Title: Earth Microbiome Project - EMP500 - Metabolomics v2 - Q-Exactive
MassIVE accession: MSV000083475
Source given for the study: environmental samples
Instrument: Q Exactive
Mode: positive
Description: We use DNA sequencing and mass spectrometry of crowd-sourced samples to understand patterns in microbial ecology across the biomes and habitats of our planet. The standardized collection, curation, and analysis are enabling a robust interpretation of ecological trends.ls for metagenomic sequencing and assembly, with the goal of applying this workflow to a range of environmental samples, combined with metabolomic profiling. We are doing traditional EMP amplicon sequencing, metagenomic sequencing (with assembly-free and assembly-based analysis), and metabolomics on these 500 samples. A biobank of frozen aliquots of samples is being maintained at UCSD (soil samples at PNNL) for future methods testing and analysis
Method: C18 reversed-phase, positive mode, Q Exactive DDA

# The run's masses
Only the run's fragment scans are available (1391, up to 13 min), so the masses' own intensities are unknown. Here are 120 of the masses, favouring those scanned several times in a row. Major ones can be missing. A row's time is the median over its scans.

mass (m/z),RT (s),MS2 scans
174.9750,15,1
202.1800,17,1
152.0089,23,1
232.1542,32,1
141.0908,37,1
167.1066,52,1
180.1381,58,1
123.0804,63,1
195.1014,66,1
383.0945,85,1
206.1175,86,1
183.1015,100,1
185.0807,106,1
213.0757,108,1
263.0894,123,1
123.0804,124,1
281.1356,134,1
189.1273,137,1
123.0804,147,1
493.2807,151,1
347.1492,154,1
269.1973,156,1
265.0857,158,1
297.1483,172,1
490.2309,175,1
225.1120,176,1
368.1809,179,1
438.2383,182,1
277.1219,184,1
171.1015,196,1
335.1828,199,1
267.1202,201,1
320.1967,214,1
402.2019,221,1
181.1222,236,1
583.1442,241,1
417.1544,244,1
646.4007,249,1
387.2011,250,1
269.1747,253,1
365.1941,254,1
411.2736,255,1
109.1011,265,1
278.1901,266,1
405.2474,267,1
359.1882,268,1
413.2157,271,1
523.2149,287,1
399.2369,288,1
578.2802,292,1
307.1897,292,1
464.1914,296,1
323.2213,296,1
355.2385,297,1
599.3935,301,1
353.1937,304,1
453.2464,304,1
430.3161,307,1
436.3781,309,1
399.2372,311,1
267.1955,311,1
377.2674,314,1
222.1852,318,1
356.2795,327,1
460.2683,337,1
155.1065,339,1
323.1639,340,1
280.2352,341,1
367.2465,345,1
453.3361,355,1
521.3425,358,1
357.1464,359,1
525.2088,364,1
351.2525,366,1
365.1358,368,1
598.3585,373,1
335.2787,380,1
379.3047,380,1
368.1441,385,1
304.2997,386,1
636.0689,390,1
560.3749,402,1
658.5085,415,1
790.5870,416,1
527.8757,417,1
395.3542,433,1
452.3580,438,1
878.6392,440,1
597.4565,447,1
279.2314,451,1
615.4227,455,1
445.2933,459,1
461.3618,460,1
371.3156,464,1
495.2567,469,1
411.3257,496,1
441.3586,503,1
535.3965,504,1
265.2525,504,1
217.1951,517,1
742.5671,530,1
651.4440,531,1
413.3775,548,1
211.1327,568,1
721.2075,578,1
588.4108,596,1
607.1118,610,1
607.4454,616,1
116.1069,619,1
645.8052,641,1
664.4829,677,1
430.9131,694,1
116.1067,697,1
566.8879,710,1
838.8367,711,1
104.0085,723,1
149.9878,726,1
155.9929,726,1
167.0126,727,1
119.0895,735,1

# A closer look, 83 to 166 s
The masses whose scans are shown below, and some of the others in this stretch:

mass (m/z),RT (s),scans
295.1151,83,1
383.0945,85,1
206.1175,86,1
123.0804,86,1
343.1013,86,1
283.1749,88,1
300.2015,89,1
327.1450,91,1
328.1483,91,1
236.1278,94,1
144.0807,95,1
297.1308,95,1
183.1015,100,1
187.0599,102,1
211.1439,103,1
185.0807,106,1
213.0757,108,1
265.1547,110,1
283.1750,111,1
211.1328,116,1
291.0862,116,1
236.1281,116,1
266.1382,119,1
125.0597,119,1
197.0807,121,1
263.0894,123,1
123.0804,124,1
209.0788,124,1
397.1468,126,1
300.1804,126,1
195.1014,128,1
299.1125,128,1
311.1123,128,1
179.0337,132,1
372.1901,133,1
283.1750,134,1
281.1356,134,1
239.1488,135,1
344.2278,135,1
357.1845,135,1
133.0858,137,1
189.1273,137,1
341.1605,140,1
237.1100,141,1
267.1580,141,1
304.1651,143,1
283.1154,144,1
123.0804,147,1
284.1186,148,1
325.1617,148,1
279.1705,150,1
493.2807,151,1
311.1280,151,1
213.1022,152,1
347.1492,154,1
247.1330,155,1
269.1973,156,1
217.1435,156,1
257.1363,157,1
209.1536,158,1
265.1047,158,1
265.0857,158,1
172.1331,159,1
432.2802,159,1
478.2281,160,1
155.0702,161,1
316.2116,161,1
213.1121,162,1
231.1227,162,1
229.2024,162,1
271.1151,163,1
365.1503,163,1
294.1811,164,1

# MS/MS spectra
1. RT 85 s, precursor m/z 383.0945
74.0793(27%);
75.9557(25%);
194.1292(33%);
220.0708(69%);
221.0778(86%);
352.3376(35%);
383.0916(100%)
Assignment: Tentative composition C15H20NaO10+. (p = 0.60).
Peak assignments: 194.1292 C12H18O2+•; 220.0708 C10H13NaO4+•; 221.0778 C10H14NaO4+ loss of C5H6O6; 383.0916 C15H20NaO10+ precursor

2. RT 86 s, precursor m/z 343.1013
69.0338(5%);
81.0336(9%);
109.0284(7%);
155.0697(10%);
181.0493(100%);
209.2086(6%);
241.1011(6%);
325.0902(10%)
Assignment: Tentatively COc1cc(C(=O)OCC2OC(O)C(O)C(O)C2O)cc(OC)c1O or a related isomer (C15H20O10, [M+H-H2O]+). (p = 0.52). Class: Tannins.
Peak assignments: 69.0338 C4H5O+; 81.0336 C5H5O+; 109.0284 C6H5O2+; 155.0697 C8H11O3+ loss of C7H8O6; 181.0493 C9H9O4+ loss of C6H10O5
Ranked candidates for C15H20O10 [M+H-H2O]+: COc1cc(C(=O)OCC2OC(O)C(O)C(O)C2O)cc(OC)c1O, p=0.35; Benzoic acid + 1O, 2MeO, O-Hex, COc1cc(C(=O)OC2OC(CO)C(O)C(O)C2O)cc(OC)c1O, p=0.05; none of these, p=0.60

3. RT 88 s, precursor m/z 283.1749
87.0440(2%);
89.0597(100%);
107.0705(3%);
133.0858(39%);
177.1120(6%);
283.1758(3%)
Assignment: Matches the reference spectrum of Hexaethylene glycol. Formula C12H26O7, ion [M+H]+, structure OCCOCCOCCOCCOCCOCCO. (Organooxygen compounds).
Peak assignments: 87.0440 C4H7O2+; 89.0597 C4H9O2+ (piece *CCOCCO); 133.0858 C6H13O3+ (piece *CCOCCOCCO); 177.1120 C8H17O4+ (piece *CCOCCOCCOCCO); 283.1758 C12H27O7+ precursor

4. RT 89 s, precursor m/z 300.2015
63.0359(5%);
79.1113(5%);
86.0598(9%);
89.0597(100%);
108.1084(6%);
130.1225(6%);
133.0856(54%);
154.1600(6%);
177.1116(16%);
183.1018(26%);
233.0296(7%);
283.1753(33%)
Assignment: Appears at about the same time as scan 3, and together they fit one molecule, C12H26O7, as [M+H]+ there and [M+NH4]+ here. Likely Hexaethylene glycol, OCCOCCOCCOCCOCCOCCO (C12H26O7, [M+NH4]+). (p = 0.89). Class: Organooxygen compounds.
Peak assignments: 89.0597 C4H9O2+ (piece *CCOCCO); 133.0856 C6H13O3+ (piece *CCOCCOCCO); 183.1018 C10H15O3+; 283.1753 C12H27O7+ loss of NH3
Ranked candidates for C12H26O7 [M+NH4]+: Hexaethylene glycol, OCCOCCOCCOCCOCCOCCO, p=0.89; none of these, p=0.11

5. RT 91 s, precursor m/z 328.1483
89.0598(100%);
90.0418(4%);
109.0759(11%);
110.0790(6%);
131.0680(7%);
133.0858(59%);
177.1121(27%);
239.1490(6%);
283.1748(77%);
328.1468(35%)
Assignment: Ion C17H19N4O3+, likely [M+H]+ of C17H18N4O3; structure open. What was isolated is the M+1 isotope of that ion. (p = 0.90)

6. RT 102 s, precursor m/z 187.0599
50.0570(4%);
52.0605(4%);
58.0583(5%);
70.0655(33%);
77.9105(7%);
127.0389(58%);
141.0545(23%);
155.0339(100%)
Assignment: Losses from the precursor: CH4O to 155.0339, CH2O2 to 141.0545, C2H4O2 to 127.0389. Low-mass fragments fit 155.0339 C7H7O4+, 141.0545 C7H9O3+, 127.0389 C6H7O3+.

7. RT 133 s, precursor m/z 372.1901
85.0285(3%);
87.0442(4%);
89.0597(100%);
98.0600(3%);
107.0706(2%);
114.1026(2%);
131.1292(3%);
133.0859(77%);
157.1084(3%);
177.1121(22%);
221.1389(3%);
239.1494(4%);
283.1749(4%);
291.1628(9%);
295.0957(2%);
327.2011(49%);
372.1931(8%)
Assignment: Low-mass fragments fit 133.0859 C6H13O3+, 89.0597 C4H9O2+.

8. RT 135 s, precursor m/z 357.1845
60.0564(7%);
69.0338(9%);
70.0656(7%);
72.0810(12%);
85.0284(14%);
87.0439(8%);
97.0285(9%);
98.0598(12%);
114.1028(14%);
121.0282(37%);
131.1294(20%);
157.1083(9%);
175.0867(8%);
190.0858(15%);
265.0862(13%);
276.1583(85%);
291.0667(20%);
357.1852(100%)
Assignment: Low-mass fragments fit 157.1083 C6H13N4O+, 131.1294 C5H15N4+, 114.1028 C5H12N3+, 98.0598 C5H8NO+, 97.0285 C5H5O2+, 87.0439 C4H7O2+, 85.0284 C4H5O2+, 72.0810 C4H10N+, 69.0338 C4H5O+.

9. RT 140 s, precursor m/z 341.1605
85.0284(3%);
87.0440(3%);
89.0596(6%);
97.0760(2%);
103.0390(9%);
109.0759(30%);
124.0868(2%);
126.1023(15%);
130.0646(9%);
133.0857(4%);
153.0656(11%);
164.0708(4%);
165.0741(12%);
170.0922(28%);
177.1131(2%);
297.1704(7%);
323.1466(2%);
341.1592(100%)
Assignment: Ion C18H21N4O3+, likely [M+H]+ of C18H20N4O3; structure open. (p = 0.75).
Peak assignments: 85.0284 C4H5O2+; 87.0440 C4H7O2+; 97.0760 C5H9N2+; 103.0390 C4H7O3+; 109.0759 C6H9N2+; 124.0868 C6H10N3+; 126.1023 C6H12N3+; 130.0646 C9H8N+; 153.0656 C7H9N2O2+ loss of C11H12N2O; 164.0708 C9H10NO2+ loss of C9H11N3O; 170.0922 C7H12N3O2+ loss of C11H9NO; 297.1704 C17H21N4O+ loss of CO2; 341.1592 C18H21N4O3+ precursor
Ranked candidates for C18H20N4O3 [M+H]+: Cn1cnc(CC(NC(=O)CCn2ccc3ccccc32)C(=O)O)c1, p=0.29; none of these, p=0.71

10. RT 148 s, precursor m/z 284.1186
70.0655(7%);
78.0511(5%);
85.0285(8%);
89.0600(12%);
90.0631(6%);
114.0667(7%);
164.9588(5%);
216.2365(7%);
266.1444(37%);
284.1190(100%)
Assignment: Low-mass fragments fit 70.0655 C4H8N+.

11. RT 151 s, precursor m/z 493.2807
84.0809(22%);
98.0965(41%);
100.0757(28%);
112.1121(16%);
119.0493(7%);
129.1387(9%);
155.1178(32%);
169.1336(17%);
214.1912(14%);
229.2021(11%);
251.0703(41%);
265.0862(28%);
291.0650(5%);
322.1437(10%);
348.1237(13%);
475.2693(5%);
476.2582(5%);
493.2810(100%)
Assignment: Tentatively O=C1C2c3cc(ccc3OC2c2ccc(O)cc2)C2CC(O)=NCCCN1CCCCNCCCN2 or a related isomer (C28H36N4O4, [M+H]+). (p = 0.50).
Peak assignments: 84.0809 C5H10N+; 98.0965 C6H12N+; 100.0757 C5H10NO+; 112.1121 C7H14N+; 119.0493 C8H7O+; 129.1387 C7H17N2+; 155.1178 C8H15N2O+; 169.1336 C9H17N2O+; 214.1912 C11H24N3O+; 229.2021 C11H25N4O+; 251.0703 C16H11O3+; 265.0862 C17H13O3+; 291.0650 C18H11O4+; 322.1437 C20H20NO3+ loss of C8H17N3O; 348.1237 C21H18NO4+ loss of C7H19N3; 475.2693 C28H35N4O3+ loss of H2O; 493.2810 C28H37N4O4+ precursor
Ranked candidates for C28H36N4O4 [M+H]+: O=C1C2c3cc(ccc3OC2c2ccc(O)cc2)C2CC(O)=NCCCN1CCCCNCCCN2, p=0.26; O=C1CC2NCCCNCCCCN(CCCN1)C(=O)C=Cc1ccc(O)c(c1)Oc1ccc2cc1, p=0.17; O=C1CC2NCCCCNCCCN(CCCN1)C(=O)C1c3cc2ccc3OC1c1ccc(O)cc1, p=0.05; O=C1CC2NCCCNCCCCN(CCCN1)C(=O)C1c3c(cccc32)OC1c1ccc(O)cc1, p=0.04; none of these, p=0.48

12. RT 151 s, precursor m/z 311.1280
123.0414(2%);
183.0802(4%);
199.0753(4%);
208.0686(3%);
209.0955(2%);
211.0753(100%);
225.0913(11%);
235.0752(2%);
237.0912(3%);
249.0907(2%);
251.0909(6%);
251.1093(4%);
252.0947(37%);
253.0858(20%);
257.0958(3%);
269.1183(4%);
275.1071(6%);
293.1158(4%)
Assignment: Ion C19H19O4+, likely [M+H]+ of C19H18O4; structure open. This scan alone may not settle the call. (p = 0.74).
Peak assignments: 183.0802 C13H11O+ loss of C6H8O3; 211.0753 C14H11O2+ loss of C5H8O2; 225.0913 C15H13O2+ loss of C4H6O2; 253.0858 C16H13O3+ loss of C3H6O; 275.1071 C19H15O2+ loss of 2 H2O
Ranked candidates for C19H18O4 [M+H]+: O=C1CCc2ccc(O)c(c2)-c2cc(ccc2O)CCC(=O)C1 (in silico), p=0.09; O=C1C=CC(O)Cc2ccc(O)c(c2)-c2cc(ccc2O)CC1, p=0.05; none of these, p=0.86

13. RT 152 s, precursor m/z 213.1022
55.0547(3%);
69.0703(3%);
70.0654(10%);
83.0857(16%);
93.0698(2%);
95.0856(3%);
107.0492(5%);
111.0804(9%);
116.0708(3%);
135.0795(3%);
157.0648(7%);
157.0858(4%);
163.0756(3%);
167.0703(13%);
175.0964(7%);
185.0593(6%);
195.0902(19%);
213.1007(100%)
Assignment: Tentative composition C13H13N2O+.

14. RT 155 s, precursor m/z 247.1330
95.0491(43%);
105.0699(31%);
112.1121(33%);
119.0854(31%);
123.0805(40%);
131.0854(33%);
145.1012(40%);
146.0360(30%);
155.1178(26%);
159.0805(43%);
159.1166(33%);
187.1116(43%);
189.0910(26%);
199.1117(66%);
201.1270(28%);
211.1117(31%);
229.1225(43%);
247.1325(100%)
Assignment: Losses from the precursor: H2O to 229.1225, 2 H2O to 211.1117, CH2O2 to 201.1270, C2H4O2 to 187.1116. Low-mass fragments fit 159.1166 C12H15+, 155.1178 C8H15N2O+, 145.1012 C11H13+, 131.0854 C10H11+, 123.0805 C8H11O+, 119.0854 C9H11+, 112.1121 C7H14N+, 105.0699 C8H9+, 95.0491 C6H7O+.

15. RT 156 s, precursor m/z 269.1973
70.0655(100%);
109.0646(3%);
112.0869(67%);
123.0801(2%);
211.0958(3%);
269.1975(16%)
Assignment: Tentative composition C13H25N4O2+. (p = 0.71).
Peak assignments: 70.0655 C4H8N+ loss of C9H17N3O2; 112.0869 C5H10N3+ loss of C8H15NO2; 269.1975 C13H25N4O2+ precursor

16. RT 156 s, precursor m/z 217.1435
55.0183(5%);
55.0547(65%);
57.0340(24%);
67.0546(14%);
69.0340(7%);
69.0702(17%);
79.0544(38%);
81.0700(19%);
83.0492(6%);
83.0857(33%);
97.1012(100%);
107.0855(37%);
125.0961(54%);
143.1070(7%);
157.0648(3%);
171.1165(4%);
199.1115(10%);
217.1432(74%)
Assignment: A weak lead: MG 8:0;O, C11H22O5, [M+H-H2O]+. (p = 0.93).
Peak assignments: 55.0183 C3H3O+ loss of C8H18O3; 55.0547 C4H7+ loss of C7H14O4; 57.0340 C3H5O+ loss of C8H16O3; 67.0546 C5H7+ loss of C6H14O4; 69.0340 C4H5O+ loss of C7H16O3; 69.0702 C5H9+ loss of C6H12O4; 79.0544 C6H7+; 81.0700 C6H9+ loss of C5H12O4; 83.0492 C5H7O+ loss of C6H14O3; 83.0857 C6H11+ loss of C5H10O4; 97.1012 C7H13+ loss of C4H8O4; 107.0855 C8H11+; 125.0961 C8H13O+ loss of C3H8O3; 143.1070 C8H15O2+ loss of C3H6O2; 217.1432 C11H21O4+ precursor

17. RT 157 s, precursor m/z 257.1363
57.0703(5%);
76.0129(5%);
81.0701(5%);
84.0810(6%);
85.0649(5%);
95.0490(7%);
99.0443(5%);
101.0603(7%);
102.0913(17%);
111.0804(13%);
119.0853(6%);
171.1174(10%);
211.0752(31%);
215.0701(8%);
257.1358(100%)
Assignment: Tentative composition C16H18NO2+. What was isolated is the M+1 isotope of that ion. (p = 0.67)

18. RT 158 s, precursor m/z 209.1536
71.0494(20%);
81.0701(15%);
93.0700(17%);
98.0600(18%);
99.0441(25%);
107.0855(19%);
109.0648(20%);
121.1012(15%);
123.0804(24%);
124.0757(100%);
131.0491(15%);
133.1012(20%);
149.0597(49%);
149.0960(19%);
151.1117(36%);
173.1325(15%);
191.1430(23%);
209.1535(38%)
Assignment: Ion C13H21O2+, likely [M+H]+ of C13H20O2; structure open. (p = 0.71).
Peak assignments: 71.0494 C4H7O+ loss of C9H14O; 81.0701 C6H9+ loss of C7H12O2; 93.0700 C7H9+ loss of C6H12O2; 99.0441 C5H7O2+ loss of C8H14; 107.0855 C8H11+ loss of C5H10O2; 109.0648 C7H9O+ loss of C6H12O; 121.1012 C9H13+ loss of C4H8O2; 123.0804 C8H11O+ loss of C5H10O; 133.1012 C10H13+ loss of C3H8O2; 149.0960 C10H13O+ loss of C3H8O; 151.1117 C10H15O+ loss of C3H6O; 173.1325 C13H17+ loss of 2 H2O; 191.1430 C13H19O+ loss of H2O; 209.1535 C13H21O2+ precursor
Ranked candidates for C13H20O2 [M+H]+: CC(=O)C=CC12OC1(C)CCCC2(C)C, p=0.11; none of these, p=0.89

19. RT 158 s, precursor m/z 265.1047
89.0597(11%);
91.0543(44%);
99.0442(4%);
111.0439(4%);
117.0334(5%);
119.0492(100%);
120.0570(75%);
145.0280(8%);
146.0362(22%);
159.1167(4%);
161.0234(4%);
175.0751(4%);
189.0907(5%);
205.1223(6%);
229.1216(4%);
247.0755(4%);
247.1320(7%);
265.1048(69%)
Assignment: Tentative composition C12H18NaO5+. This scan alone may not settle the call. (p = 0.72).
Peak assignments: 89.0597 C4H9O2+ loss of C8H9NaO3; 91.0543 C7H7+ loss of C5H11NaO5; 99.0442 C5H7O2+ loss of C7H11NaO3; 111.0439 C6H7O2+ loss of C6H11NaO3; 117.0334 C8H5O+; 119.0492 C8H7O+; 120.0570 C8H8O+•; 145.0280 C9H5O2+; 146.0362 C9H6O2+•; 189.0907 C12H13O2+; 265.1048 C12H18NaO5+ precursor

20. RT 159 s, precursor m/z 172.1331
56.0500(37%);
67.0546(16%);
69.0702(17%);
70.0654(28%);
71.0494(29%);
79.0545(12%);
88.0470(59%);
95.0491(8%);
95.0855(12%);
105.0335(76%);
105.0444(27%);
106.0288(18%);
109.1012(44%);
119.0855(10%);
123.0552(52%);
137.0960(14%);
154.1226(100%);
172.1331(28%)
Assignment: Ion C9H18NO2+, likely [M+H]+ of C9H17NO2; structure open. (p = 0.85).
Peak assignments: 56.0500 C3H6N+ loss of C6H12O2; 67.0546 C5H7+ loss of C4H11NO2; 69.0702 C5H9+ loss of C4H9NO2; 70.0654 C4H8N+ loss of C5H10O2; 71.0494 C4H7O+ loss of C5H11NO; 79.0545 C6H7+; 95.0491 C6H7O+; 95.0855 C7H11+ loss of C2H7NO2; 109.1012 C8H13+ loss of CH5NO2; 119.0855 C9H11+ loss of 2 H2O + NH3; 137.0960 C9H13O+ loss of H2O + NH3; 154.1226 C9H16NO+ loss of H2O; 172.1331 C9H18NO2+ precursor
Ranked candidates for C9H17NO2 [M+H]+: gabapentin, NCC1(CC(=O)O)CCCCC1, p=0.36; 3-(aminomethyl)-6-methylhept-4-enoic acid, CC(C)C=CC(CN)CC(=O)O, p=0.04; none of these, p=0.60

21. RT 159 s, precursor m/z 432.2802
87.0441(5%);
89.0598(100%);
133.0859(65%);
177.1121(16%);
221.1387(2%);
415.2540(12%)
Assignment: Likely Nonaethylene glycol, OCCOCCOCCOCCOCCOCCOCCOCCOCCO (C18H38O10, [M+NH4]+). (p = 0.88).
Peak assignments: 87.0441 C4H7O2+; 89.0598 C4H9O2+ (piece *CCOCCO); 133.0859 C6H13O3+ (piece *CCOCCOCCO); 177.1121 C8H17O4+ (piece *CCOCCOCCOCCO); 415.2540 C18H39O10+ loss of NH3
Ranked candidates for C18H38O10 [M+NH4]+: Nonaethylene glycol, OCCOCCOCCOCCOCCOCCOCCOCCOCCO, p=0.88; none of these, p=0.12

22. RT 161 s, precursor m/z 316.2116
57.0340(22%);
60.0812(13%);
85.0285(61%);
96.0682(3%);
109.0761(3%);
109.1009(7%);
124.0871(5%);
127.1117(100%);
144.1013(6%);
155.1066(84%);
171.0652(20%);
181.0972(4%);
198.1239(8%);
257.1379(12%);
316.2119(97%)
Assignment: [M+H]+ of CAR 9:1;O, C16H29NO5 (rule-based lipid annotation). Only the carbons, unsaturation and extra oxygens of the chain are known.
Peak assignments: 57.0340 C3H5O+; 60.0812 C3H10N+; 85.0285 C4H5O2+; 109.1009 C8H13+; 127.1117 C8H15O+ loss of C8H15NO4; 144.1013 C7H14NO2+ loss of C9H16O3; 155.1066 C9H15O2+ loss of C7H15NO3; 171.0652 C8H11O4+ loss of C8H19NO; 257.1379 C13H21O5+ loss of C3H9N; 316.2119 C16H30NO5+ precursor

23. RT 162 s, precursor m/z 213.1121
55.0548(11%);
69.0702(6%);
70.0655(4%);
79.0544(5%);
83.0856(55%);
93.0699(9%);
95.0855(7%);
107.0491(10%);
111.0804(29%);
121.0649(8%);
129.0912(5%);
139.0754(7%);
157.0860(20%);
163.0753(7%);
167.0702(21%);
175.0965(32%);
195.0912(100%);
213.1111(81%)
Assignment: Ion formula C11H17O4+; adduct and structure open. (p = 0.99).
Peak assignments: 55.0548 C4H7+ loss of C7H10O4; 69.0702 C5H9+ loss of C6H8O4; 79.0544 C6H7+ loss of C5H10O4; 83.0856 C6H11+ loss of C5H6O4; 93.0699 C7H9+ loss of C4H8O4; 95.0855 C7H11+ loss of C4H6O4; 107.0491 C7H7O+ loss of C4H10O3; 111.0804 C7H11O+ loss of C4H6O3; 121.0649 C8H9O+ loss of C3H8O3; 129.0912 C7H13O2+ loss of C4H4O2; 139.0754 C8H11O2+ loss of C3H6O2; 157.0860 C8H13O3+ loss of C3H4O; 163.0753 C10H11O2+; 167.0702 C9H11O3+ loss of C2H6O; 175.0965 C8H15O4+ loss of C3H2; 213.1111 C11H17O4+ precursor
Ranked candidates: 8-oxo-8-prop-2-ynoxyoctanoic acid, C#CCOC(=O)CCCCCCC(=O)O as [M+H]+, p=0.26; 8-(oxiran-2-ylmethoxy)-8-oxooctanoic acid, O=C(O)CCCCCCC(=O)OCC1CO1 as [M+H-H2O]+, p=0.12; none of these, p=0.62

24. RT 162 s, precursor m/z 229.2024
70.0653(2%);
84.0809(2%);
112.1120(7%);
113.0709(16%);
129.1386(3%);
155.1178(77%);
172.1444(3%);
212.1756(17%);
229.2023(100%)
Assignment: Ion C11H25N4O+, likely [M+H]+ of C11H24N4O; structure open. (p = 0.92).
Peak assignments: 112.1120 C7H14N+ loss of C4H11N3O; 113.0709 C5H9N2O+ loss of C6H16N2; 155.1178 C8H15N2O+ loss of C3H10N2; 172.1444 C8H18N3O+ loss of C3H7N; 212.1756 C11H22N3O+ loss of NH3; 229.2023 C11H25N4O+ precursor
Ranked candidates for C11H24N4O [M+H]+: NCCCNCCCCN1CCCNC1=O (in silico), p=0.15; N-(3-aminopropyl)-N'-(3-isocyanatopropyl)butane-1,4-diamine, NCCCNCCCCNCCCN=C=O, p=0.03; none of these, p=0.82

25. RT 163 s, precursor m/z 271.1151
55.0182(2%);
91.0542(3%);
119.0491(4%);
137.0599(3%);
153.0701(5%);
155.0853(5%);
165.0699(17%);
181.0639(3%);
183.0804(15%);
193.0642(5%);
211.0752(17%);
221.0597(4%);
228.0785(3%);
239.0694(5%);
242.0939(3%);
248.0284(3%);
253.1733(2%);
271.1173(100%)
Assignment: Low-mass fragments fit 155.0853 C12H11+, 153.0701 C12H9+, 91.0542 C7H7+, 55.0182 C3H3O+.

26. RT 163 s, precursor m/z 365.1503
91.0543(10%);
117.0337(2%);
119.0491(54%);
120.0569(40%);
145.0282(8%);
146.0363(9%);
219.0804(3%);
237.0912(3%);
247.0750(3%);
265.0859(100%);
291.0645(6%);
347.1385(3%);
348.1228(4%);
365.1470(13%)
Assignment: Low-mass fragments fit 91.0543 C7H7+. Tentative formulas, best first: C21H21N2O4+ 0.46.

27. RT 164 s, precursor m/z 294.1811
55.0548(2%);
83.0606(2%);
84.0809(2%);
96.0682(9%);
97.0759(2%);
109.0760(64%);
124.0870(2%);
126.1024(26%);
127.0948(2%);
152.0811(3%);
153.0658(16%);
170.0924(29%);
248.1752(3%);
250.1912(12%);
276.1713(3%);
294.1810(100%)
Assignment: Ion C15H24N3O3+, likely [M+H]+ of C15H23N3O3; structure open. (p = 0.76).
Peak assignments: 109.0760 C6H9N2+ loss of C9H15NO3; 126.1024 C6H12N3+ loss of C9H12O3; 152.0811 C7H10N3O+ loss of C8H14O2; 153.0658 C7H9N2O2+ loss of C8H15NO; 170.0924 C7H12N3O2+ loss of C8H12O; 248.1752 C14H22N3O+ loss of CH2O2; 250.1912 C14H24N3O+ loss of CO2; 276.1713 C15H22N3O2+ loss of H2O; 294.1810 C15H24N3O3+ precursor

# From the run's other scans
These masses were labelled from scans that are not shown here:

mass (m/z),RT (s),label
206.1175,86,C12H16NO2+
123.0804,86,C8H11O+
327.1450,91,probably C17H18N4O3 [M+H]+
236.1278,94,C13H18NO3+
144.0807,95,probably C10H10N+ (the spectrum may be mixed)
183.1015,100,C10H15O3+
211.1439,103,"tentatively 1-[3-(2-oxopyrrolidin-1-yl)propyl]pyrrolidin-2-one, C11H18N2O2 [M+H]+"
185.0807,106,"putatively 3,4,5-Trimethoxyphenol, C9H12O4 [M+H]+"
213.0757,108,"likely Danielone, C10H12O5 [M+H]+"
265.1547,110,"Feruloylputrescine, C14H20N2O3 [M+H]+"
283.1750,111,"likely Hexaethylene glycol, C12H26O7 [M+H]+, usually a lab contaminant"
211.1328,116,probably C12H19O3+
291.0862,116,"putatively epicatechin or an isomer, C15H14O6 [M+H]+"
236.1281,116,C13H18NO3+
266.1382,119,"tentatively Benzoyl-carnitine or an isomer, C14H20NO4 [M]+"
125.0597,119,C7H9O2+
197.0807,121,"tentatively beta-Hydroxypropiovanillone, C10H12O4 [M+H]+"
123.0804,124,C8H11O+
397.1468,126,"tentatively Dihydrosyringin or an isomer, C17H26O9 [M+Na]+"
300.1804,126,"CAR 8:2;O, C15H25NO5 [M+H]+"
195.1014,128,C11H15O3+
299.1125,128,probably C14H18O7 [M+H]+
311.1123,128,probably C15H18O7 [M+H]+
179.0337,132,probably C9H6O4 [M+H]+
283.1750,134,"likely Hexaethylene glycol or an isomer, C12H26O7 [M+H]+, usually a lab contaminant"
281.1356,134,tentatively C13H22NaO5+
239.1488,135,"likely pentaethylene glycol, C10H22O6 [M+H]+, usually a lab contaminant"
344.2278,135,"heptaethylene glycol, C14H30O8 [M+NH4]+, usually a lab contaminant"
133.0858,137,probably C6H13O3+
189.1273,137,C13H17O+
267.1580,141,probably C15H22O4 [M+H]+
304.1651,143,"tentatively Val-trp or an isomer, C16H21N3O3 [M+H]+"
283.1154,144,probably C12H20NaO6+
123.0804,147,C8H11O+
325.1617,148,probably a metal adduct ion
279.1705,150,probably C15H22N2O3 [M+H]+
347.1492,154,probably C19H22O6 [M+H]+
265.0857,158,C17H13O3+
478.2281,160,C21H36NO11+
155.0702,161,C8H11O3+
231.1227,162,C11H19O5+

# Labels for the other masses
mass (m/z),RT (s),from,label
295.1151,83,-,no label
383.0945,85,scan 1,tentatively C15H20NaO10+
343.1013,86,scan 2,"tentatively COc1cc(C(=O)OCC2OC(O)C(O)C(O)C2O)cc(OC)c1O or an isomer, C15H20O10 [M+H-H2O]+"
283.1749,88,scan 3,"putatively Hexaethylene glycol, C12H26O7 [M+H]+, usually a lab contaminant"
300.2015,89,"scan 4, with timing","probably [M+NH4]+ of the molecule that gives 283.1749 (putatively Hexaethylene glycol), usually a lab contaminant"
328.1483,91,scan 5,perhaps an isotope peak of C17H19N4O3+
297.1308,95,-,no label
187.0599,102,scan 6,no label
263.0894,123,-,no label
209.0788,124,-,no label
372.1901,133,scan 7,no label
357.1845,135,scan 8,no label
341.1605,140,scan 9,probably C18H20N4O3 [M+H]+
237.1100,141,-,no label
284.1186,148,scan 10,no label
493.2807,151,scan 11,"tentatively O=C1C2c3cc(ccc3OC2c2ccc(O)cc2)C2CC(O)=NCCCN1CCCCNCCCN2 or an isomer, C28H36N4O4 [M+H]+"
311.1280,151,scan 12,probably C19H18O4 [M+H]+
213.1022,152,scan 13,tentatively C13H13N2O+
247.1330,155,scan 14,no label
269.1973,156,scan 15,tentatively C13H25N4O2+
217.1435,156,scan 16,"tentatively MG 8:0;O, C11H22O5 [M+H-H2O]+"
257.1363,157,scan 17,perhaps an isotope peak of C16H18NO2+
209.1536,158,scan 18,probably C13H20O2 [M+H]+
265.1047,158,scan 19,tentatively C12H18NaO5+
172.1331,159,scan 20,probably C9H17NO2 [M+H]+
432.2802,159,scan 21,"likely Nonaethylene glycol, C18H38O10 [M+NH4]+, usually a lab contaminant"
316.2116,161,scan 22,"CAR 9:1;O, C16H29NO5 [M+H]+"
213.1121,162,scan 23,C11H17O4+
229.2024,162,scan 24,probably C11H24N4O [M+H]+
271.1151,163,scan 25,no label
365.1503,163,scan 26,no label
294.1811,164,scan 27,probably C15H23N3O3 [M+H]+

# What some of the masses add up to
- At 88 s, 2 masses probably come from one molecule, putatively Hexaethylene glycol (C12H26O7), usually a lab contaminant: 283.1749 [M+H]+ and 300.2015 [M+NH4]+.